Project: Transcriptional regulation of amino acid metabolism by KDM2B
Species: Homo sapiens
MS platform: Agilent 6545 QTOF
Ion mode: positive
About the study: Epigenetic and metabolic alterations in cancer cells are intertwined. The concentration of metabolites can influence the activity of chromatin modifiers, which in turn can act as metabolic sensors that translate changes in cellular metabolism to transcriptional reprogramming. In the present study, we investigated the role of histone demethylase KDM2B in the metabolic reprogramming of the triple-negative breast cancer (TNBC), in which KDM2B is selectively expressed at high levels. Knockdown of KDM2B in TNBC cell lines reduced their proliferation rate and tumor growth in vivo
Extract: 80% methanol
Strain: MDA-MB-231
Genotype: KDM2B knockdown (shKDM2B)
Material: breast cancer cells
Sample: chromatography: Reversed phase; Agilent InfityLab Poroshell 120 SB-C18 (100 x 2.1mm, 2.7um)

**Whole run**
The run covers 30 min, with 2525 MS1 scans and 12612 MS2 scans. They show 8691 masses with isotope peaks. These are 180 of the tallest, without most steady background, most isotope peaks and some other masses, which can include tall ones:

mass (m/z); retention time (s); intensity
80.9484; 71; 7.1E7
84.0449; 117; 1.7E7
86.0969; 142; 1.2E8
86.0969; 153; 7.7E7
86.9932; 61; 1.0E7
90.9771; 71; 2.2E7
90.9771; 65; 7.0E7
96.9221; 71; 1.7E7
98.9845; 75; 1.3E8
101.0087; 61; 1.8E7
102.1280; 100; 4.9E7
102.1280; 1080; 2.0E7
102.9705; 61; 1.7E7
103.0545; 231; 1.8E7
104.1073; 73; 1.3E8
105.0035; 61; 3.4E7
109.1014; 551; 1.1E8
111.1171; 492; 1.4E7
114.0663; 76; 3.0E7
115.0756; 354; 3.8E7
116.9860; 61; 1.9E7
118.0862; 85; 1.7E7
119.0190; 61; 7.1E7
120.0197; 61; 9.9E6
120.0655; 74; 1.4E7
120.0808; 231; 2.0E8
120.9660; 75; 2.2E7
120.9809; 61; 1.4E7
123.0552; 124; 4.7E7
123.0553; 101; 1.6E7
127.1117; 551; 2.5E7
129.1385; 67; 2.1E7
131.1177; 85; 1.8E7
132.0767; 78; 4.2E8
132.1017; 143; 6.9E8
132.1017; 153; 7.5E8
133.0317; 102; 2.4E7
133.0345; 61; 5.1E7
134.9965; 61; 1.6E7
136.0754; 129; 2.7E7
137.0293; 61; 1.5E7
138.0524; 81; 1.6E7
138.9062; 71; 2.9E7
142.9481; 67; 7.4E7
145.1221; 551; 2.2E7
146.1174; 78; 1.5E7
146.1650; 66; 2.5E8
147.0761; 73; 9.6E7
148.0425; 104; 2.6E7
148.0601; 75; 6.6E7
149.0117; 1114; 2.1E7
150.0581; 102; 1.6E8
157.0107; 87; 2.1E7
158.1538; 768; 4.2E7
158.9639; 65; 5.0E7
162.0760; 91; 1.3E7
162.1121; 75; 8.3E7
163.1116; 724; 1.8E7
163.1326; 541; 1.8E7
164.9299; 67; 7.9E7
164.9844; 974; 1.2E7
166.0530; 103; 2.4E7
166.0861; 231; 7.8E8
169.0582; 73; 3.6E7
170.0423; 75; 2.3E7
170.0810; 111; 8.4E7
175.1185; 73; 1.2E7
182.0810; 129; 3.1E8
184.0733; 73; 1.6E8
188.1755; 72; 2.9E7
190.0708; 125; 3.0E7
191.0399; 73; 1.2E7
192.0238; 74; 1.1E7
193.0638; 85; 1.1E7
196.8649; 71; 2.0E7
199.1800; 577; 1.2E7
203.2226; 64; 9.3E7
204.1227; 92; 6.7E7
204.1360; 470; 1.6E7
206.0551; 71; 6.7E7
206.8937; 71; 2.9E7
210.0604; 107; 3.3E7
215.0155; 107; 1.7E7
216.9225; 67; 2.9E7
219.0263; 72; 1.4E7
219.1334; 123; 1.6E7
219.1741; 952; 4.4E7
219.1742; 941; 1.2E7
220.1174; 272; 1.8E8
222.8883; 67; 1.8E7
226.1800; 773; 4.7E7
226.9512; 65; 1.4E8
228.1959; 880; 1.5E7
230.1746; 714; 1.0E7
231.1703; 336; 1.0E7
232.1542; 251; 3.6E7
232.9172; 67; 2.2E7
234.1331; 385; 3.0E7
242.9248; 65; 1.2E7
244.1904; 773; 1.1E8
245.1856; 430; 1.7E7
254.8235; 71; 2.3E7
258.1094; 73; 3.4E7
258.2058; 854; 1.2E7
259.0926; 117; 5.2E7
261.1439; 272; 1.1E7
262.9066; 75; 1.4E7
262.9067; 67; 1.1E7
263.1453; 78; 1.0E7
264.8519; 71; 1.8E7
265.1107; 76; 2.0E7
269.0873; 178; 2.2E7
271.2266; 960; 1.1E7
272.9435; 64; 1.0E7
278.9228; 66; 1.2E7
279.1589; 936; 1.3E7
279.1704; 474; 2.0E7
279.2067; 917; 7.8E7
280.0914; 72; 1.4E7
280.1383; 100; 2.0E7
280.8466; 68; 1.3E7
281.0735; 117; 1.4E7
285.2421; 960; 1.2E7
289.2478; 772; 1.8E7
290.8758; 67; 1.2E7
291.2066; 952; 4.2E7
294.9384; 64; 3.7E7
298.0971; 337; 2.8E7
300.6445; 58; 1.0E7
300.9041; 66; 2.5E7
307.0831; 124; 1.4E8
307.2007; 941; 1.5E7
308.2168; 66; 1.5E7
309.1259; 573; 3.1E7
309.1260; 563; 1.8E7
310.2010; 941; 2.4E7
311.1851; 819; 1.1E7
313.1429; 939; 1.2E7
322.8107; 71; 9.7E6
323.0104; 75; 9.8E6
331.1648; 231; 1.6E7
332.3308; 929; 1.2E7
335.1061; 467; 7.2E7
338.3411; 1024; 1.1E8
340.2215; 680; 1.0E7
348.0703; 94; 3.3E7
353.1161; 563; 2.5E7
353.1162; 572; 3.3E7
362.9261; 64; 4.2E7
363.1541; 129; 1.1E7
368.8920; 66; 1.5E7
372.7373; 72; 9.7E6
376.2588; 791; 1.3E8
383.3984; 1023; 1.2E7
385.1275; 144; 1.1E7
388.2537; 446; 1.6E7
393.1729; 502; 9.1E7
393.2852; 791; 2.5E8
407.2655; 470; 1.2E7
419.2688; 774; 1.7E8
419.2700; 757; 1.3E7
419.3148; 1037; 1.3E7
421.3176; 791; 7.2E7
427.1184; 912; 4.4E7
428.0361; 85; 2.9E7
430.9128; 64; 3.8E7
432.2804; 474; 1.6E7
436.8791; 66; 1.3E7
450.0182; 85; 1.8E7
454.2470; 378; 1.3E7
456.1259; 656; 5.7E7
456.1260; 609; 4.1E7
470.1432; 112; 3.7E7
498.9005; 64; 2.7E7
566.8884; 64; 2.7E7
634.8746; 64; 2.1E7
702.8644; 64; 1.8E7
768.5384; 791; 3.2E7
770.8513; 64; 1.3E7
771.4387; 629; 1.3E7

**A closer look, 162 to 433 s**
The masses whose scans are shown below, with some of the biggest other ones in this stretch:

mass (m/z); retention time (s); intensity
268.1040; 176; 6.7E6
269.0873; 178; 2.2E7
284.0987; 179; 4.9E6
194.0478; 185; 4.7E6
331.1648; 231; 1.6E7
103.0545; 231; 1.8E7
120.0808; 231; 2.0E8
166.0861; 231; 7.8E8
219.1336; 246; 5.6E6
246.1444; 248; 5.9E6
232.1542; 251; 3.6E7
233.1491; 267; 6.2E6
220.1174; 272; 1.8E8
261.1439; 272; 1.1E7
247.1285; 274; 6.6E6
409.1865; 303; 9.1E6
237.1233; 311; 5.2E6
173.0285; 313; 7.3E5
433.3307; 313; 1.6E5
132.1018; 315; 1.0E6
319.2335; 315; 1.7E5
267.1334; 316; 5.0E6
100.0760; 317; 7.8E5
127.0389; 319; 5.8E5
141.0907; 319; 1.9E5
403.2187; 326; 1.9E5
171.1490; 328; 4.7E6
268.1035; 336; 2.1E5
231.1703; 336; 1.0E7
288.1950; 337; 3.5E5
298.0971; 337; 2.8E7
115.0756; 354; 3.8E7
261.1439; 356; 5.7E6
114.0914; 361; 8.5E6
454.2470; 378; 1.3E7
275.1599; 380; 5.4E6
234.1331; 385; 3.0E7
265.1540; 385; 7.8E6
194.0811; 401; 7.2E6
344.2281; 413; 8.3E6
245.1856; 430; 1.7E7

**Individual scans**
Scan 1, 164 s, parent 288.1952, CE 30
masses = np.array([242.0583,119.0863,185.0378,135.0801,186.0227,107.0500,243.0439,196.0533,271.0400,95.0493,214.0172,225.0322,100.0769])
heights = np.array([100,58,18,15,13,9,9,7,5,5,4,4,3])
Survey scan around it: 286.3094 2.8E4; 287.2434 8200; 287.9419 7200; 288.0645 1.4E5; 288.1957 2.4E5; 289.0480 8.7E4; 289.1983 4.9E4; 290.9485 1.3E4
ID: C18H26NO2+; most likely C18H22O2 as [M+NH4]+. No structure assigned. Much of the strong signal is not assigned to this ion.

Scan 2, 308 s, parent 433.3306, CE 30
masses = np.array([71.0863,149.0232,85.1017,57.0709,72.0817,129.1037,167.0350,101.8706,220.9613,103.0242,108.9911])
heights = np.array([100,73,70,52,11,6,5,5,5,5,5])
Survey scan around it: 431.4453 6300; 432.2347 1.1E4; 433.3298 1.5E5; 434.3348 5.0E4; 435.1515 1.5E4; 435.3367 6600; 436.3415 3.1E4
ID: C27H45O4+; most likely C27H44O4 as [M+H]+. No structure assigned. (p = 0.91). Likely class: Benzene and substituted derivatives.
Chance of each structure for C27H44O4 [M+H]+:
CC(C)CCCCCCCOC(=O)c1ccccc1C(=O)OCCCCCCC(C)C: 0.14
2-O-decyl 1-O-nonyl benzene-1,2-dicarboxylate, CCCCCCCCCCOC(=O)c1ccccc1C(=O)OCCCCCCCCC: 0.09
none of these: 0.77
Peak formulas, by exact mass:
167.0350 C8H7O4+
149.0232 C8H5O3+
85.1017 C6H13+
71.0863 C5H11+
57.0709 C4H9+

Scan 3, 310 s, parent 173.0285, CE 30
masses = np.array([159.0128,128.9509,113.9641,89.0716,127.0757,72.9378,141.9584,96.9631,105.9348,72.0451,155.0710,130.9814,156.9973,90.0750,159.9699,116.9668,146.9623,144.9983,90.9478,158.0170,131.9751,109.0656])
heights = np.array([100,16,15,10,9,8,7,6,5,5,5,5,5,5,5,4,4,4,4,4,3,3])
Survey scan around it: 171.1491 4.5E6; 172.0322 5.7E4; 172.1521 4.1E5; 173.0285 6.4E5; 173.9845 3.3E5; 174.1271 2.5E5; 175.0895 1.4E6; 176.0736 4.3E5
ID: Reads as inorganic or metal-containing ion. (p = 0.80)

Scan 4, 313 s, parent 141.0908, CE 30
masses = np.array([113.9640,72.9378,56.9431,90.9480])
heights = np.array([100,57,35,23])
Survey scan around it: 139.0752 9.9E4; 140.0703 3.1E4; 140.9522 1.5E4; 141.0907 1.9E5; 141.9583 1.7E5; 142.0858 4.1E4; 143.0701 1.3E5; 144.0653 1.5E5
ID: Tentative composition C8H13O2+. Much of the strong signal is not assigned to this ion.

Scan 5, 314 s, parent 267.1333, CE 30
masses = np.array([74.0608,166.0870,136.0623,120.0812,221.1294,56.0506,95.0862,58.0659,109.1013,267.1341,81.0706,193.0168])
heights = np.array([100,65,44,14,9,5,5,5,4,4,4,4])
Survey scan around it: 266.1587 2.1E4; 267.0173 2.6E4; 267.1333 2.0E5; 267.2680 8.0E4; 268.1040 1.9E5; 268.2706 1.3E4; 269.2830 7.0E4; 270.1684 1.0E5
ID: Likely H-Thr-Phe-OH, CC(O)C(N)C(=O)NC(Cc1ccccc1)C(=O)O or a close isomer (C13H18N2O4, [M+H]+). (p = 0.77). Likely class: Carboxylic acids and derivatives.
Peak formulas, by exact mass:
267.1341 precursor
221.1294 C12H17N2O2+ (loss of CH2O2)
166.0870 C9H12NO2+
120.0812 C8H10N+
109.1013 C8H13+
95.0862 C7H11+
74.0608 C3H8NO+
58.0659 C3H8N+
56.0506 C3H6N+

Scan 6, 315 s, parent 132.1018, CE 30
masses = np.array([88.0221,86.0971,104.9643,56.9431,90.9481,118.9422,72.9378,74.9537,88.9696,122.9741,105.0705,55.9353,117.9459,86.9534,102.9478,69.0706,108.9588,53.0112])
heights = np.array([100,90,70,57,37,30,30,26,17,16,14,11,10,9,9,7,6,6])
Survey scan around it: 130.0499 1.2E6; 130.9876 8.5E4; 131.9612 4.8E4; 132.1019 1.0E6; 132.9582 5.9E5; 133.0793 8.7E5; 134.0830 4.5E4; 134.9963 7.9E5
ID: Composition C6H14NO2+; not identified further. Much of the strong signal is not assigned to this ion.

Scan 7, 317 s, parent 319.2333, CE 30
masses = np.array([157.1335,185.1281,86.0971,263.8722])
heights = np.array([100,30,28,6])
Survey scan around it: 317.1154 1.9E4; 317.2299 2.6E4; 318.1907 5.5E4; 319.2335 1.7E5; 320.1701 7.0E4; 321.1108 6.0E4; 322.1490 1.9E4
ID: Tentative composition C14H31N4O4+. (p = 0.81).
Peak formulas, by exact mass:
157.1335 C8H17N2O+
86.0971 C5H12N+

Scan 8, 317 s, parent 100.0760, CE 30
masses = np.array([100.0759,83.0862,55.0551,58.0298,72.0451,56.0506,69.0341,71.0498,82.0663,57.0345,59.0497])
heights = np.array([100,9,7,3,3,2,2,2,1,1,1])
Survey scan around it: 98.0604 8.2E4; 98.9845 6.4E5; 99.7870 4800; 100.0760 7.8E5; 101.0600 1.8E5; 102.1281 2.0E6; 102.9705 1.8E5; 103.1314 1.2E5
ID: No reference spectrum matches. Formula: undetermined. Losses from the precursor: C2H4 to 72.0451, CH5N to 69.0341, C3H6 to 58.0298, CH3NO to 55.0551. By mass alone: 72.0451 C3H6NO+, 71.0498 C4H7O+, 69.0341 C4H5O+, 59.0497 C3H7O+.

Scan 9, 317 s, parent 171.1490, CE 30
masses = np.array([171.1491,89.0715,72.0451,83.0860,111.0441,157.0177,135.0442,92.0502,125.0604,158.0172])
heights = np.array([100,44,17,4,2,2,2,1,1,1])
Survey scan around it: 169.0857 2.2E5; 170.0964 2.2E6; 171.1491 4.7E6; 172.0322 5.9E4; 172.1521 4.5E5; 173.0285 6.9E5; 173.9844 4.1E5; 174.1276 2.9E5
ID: [M+H]+ of C9H18N2O; best candidate, uncertain: 3-Cyclohexyl-1,1-dimethylurea, CN(C)C(=O)NC1CCCCC1. (p = 0.65).
Chance of each structure for C9H18N2O [M+H]+:
3-Cyclohexyl-1,1-dimethylurea, CN(C)C(=O)NC1CCCCC1: 0.65
none of these: 0.35
Peak formulas, by exact mass:
171.1491 precursor
89.0715 C3H9N2O+ (loss of C6H10)
83.0860 C6H11+ (loss of C3H8N2O)
72.0451 C3H6NO+ (loss of C6H13N)

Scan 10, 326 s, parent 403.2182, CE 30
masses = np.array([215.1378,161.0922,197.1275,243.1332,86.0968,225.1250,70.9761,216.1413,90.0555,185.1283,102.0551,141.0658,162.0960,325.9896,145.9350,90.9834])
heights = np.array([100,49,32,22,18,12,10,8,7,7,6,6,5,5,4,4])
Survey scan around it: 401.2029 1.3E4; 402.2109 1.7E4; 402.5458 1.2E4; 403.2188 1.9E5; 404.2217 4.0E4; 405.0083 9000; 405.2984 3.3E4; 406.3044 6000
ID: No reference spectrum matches. Formula: undetermined. By mass alone: 161.0922 C6H13N2O3+, 102.0551 C4H8NO2+, 90.0555 C3H8NO2+, 86.0968 C5H12N+. Possible markers: 86.0968 (leucine or isoleucine immonium).

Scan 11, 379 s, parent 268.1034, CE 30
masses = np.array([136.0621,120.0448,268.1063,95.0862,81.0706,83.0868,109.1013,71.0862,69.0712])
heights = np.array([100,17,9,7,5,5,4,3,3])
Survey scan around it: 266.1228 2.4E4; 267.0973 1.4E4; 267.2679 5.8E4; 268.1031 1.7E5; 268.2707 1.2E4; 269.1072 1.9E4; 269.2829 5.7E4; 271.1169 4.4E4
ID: Likely Adenosine, Nc1ncnc2c1ncn2C1OC(CO)C(O)C1O or a close isomer (C10H13N5O4, [M+H]+). (p = 0.79). Likely class: Purine nucleosides.
Chance of each structure for C10H13N5O4 [M+H]+:
Adenosine, Nc1ncnc2c1ncn2C1OC(CO)C(O)C1O: 0.39
none of these: 0.61
Peak formulas, by exact mass:
268.1063 precursor
136.0621 C5H6N5+
120.0448 C7H6NO+
95.0862 C7H11+
83.0868 C6H11+
81.0706 C6H9+

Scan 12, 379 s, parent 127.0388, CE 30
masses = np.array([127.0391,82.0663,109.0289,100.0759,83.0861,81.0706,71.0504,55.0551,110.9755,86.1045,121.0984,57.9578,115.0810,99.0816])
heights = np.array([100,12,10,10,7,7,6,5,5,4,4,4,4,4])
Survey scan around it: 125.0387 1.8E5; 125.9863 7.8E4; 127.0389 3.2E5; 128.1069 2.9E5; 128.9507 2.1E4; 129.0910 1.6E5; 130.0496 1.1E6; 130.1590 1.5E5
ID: Tentative composition C6H7O3+.

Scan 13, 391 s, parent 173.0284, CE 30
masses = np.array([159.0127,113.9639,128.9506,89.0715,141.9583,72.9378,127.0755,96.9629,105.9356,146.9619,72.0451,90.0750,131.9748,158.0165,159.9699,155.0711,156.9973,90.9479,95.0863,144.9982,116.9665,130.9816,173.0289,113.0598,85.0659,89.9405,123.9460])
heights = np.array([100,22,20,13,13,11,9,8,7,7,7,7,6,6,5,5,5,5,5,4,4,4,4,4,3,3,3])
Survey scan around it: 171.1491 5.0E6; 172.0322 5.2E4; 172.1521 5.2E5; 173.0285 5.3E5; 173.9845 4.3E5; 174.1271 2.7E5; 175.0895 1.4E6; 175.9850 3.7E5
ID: Reads as inorganic or metal-containing ion. (p = 0.80)

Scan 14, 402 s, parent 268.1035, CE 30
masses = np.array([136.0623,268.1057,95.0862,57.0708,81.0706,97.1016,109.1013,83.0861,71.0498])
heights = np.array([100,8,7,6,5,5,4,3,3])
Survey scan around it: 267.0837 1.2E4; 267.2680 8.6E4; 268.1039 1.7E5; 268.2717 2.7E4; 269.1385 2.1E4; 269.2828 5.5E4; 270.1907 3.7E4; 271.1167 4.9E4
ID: Likely Adenosine, Nc1ncnc2c1ncn2C1OC(CO)C(O)C1O or a close isomer (C10H13N5O4, [M+H]+). (p = 0.79). Likely class: Purine nucleosides.
Chance of each structure for C10H13N5O4 [M+H]+:
Adenosine, Nc1ncnc2c1ncn2C1OC(CO)C(O)C1O: 0.39
none of these: 0.61
Peak formulas, by exact mass:
268.1057 precursor
136.0623 C5H6N5+
97.1016 C7H13+
95.0862 C7H11+
81.0706 C6H9+
57.0708 C4H9+

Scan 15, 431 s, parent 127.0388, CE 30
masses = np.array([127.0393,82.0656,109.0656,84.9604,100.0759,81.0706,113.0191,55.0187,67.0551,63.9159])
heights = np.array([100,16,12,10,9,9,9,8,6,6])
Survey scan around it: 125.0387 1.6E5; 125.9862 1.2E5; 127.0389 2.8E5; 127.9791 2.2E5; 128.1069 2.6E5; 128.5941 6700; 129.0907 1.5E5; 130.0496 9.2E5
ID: Tentative composition C6H7O3+. A better scan would help confirm this.

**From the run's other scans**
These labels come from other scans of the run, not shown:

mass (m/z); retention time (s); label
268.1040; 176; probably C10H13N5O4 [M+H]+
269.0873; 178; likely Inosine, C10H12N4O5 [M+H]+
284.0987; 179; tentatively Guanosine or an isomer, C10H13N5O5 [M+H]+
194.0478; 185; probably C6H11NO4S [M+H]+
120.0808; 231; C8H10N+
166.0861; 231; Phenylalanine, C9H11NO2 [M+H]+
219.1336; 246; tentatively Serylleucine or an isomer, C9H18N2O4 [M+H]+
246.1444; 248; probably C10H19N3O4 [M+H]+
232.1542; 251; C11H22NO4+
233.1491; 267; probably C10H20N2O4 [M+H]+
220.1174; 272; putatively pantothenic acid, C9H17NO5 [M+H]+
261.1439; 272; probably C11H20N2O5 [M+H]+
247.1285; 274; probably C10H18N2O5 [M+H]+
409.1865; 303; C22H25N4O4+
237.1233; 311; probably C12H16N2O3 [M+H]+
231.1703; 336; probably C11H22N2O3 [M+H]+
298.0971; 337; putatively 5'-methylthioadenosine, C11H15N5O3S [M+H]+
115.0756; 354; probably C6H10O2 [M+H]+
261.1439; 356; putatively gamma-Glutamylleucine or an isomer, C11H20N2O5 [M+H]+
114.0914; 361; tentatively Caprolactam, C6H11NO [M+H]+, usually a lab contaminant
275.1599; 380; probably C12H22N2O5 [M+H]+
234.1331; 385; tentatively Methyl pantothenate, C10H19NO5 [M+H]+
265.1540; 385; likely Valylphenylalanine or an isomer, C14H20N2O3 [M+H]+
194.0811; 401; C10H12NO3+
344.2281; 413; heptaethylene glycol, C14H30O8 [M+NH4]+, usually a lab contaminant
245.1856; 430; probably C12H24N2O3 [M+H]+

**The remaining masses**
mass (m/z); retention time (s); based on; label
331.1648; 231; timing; probably [2M+H]+ of the molecule that gives 166.0861 (Phenylalanine)
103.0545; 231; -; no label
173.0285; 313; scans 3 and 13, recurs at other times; probably an inorganic or metal-containing ion (perhaps background, or a peak's tail)
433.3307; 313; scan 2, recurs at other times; probably C27H44O4 [M+H]+ (perhaps background, or a peak's tail)
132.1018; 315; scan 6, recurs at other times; probably C6H14NO2+ (the spectrum may be mixed) (perhaps background, or a peak's tail)
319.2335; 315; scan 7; tentatively C14H31N4O4+
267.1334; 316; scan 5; likely H-Thr-Phe-OH or an isomer, C13H18N2O4 [M+H]+
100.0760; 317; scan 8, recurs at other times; no label (perhaps background, or a peak's tail)
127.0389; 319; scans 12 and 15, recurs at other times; tentatively C6H7O3+ (perhaps background, or a peak's tail)
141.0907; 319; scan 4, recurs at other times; tentatively C8H13O2+ (the spectrum may be mixed) (perhaps background, or a peak's tail)
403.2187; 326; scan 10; no label
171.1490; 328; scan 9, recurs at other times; tentatively 3-Cyclohexyl-1,1-dimethylurea, C9H18N2O [M+H]+ (perhaps background, or a peak's tail)
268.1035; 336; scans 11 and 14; likely Adenosine or an isomer, C10H13N5O4 [M+H]+
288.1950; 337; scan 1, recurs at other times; probably C18H22O2 [M+NH4]+ (the spectrum may be mixed) (perhaps background, or a peak's tail)
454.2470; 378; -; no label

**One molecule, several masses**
- At 231 s, 2 masses probably come from one molecule, Phenylalanine (C9H11NO2): 166.0861 [M+H]+ and 331.1648 [2M+H]+.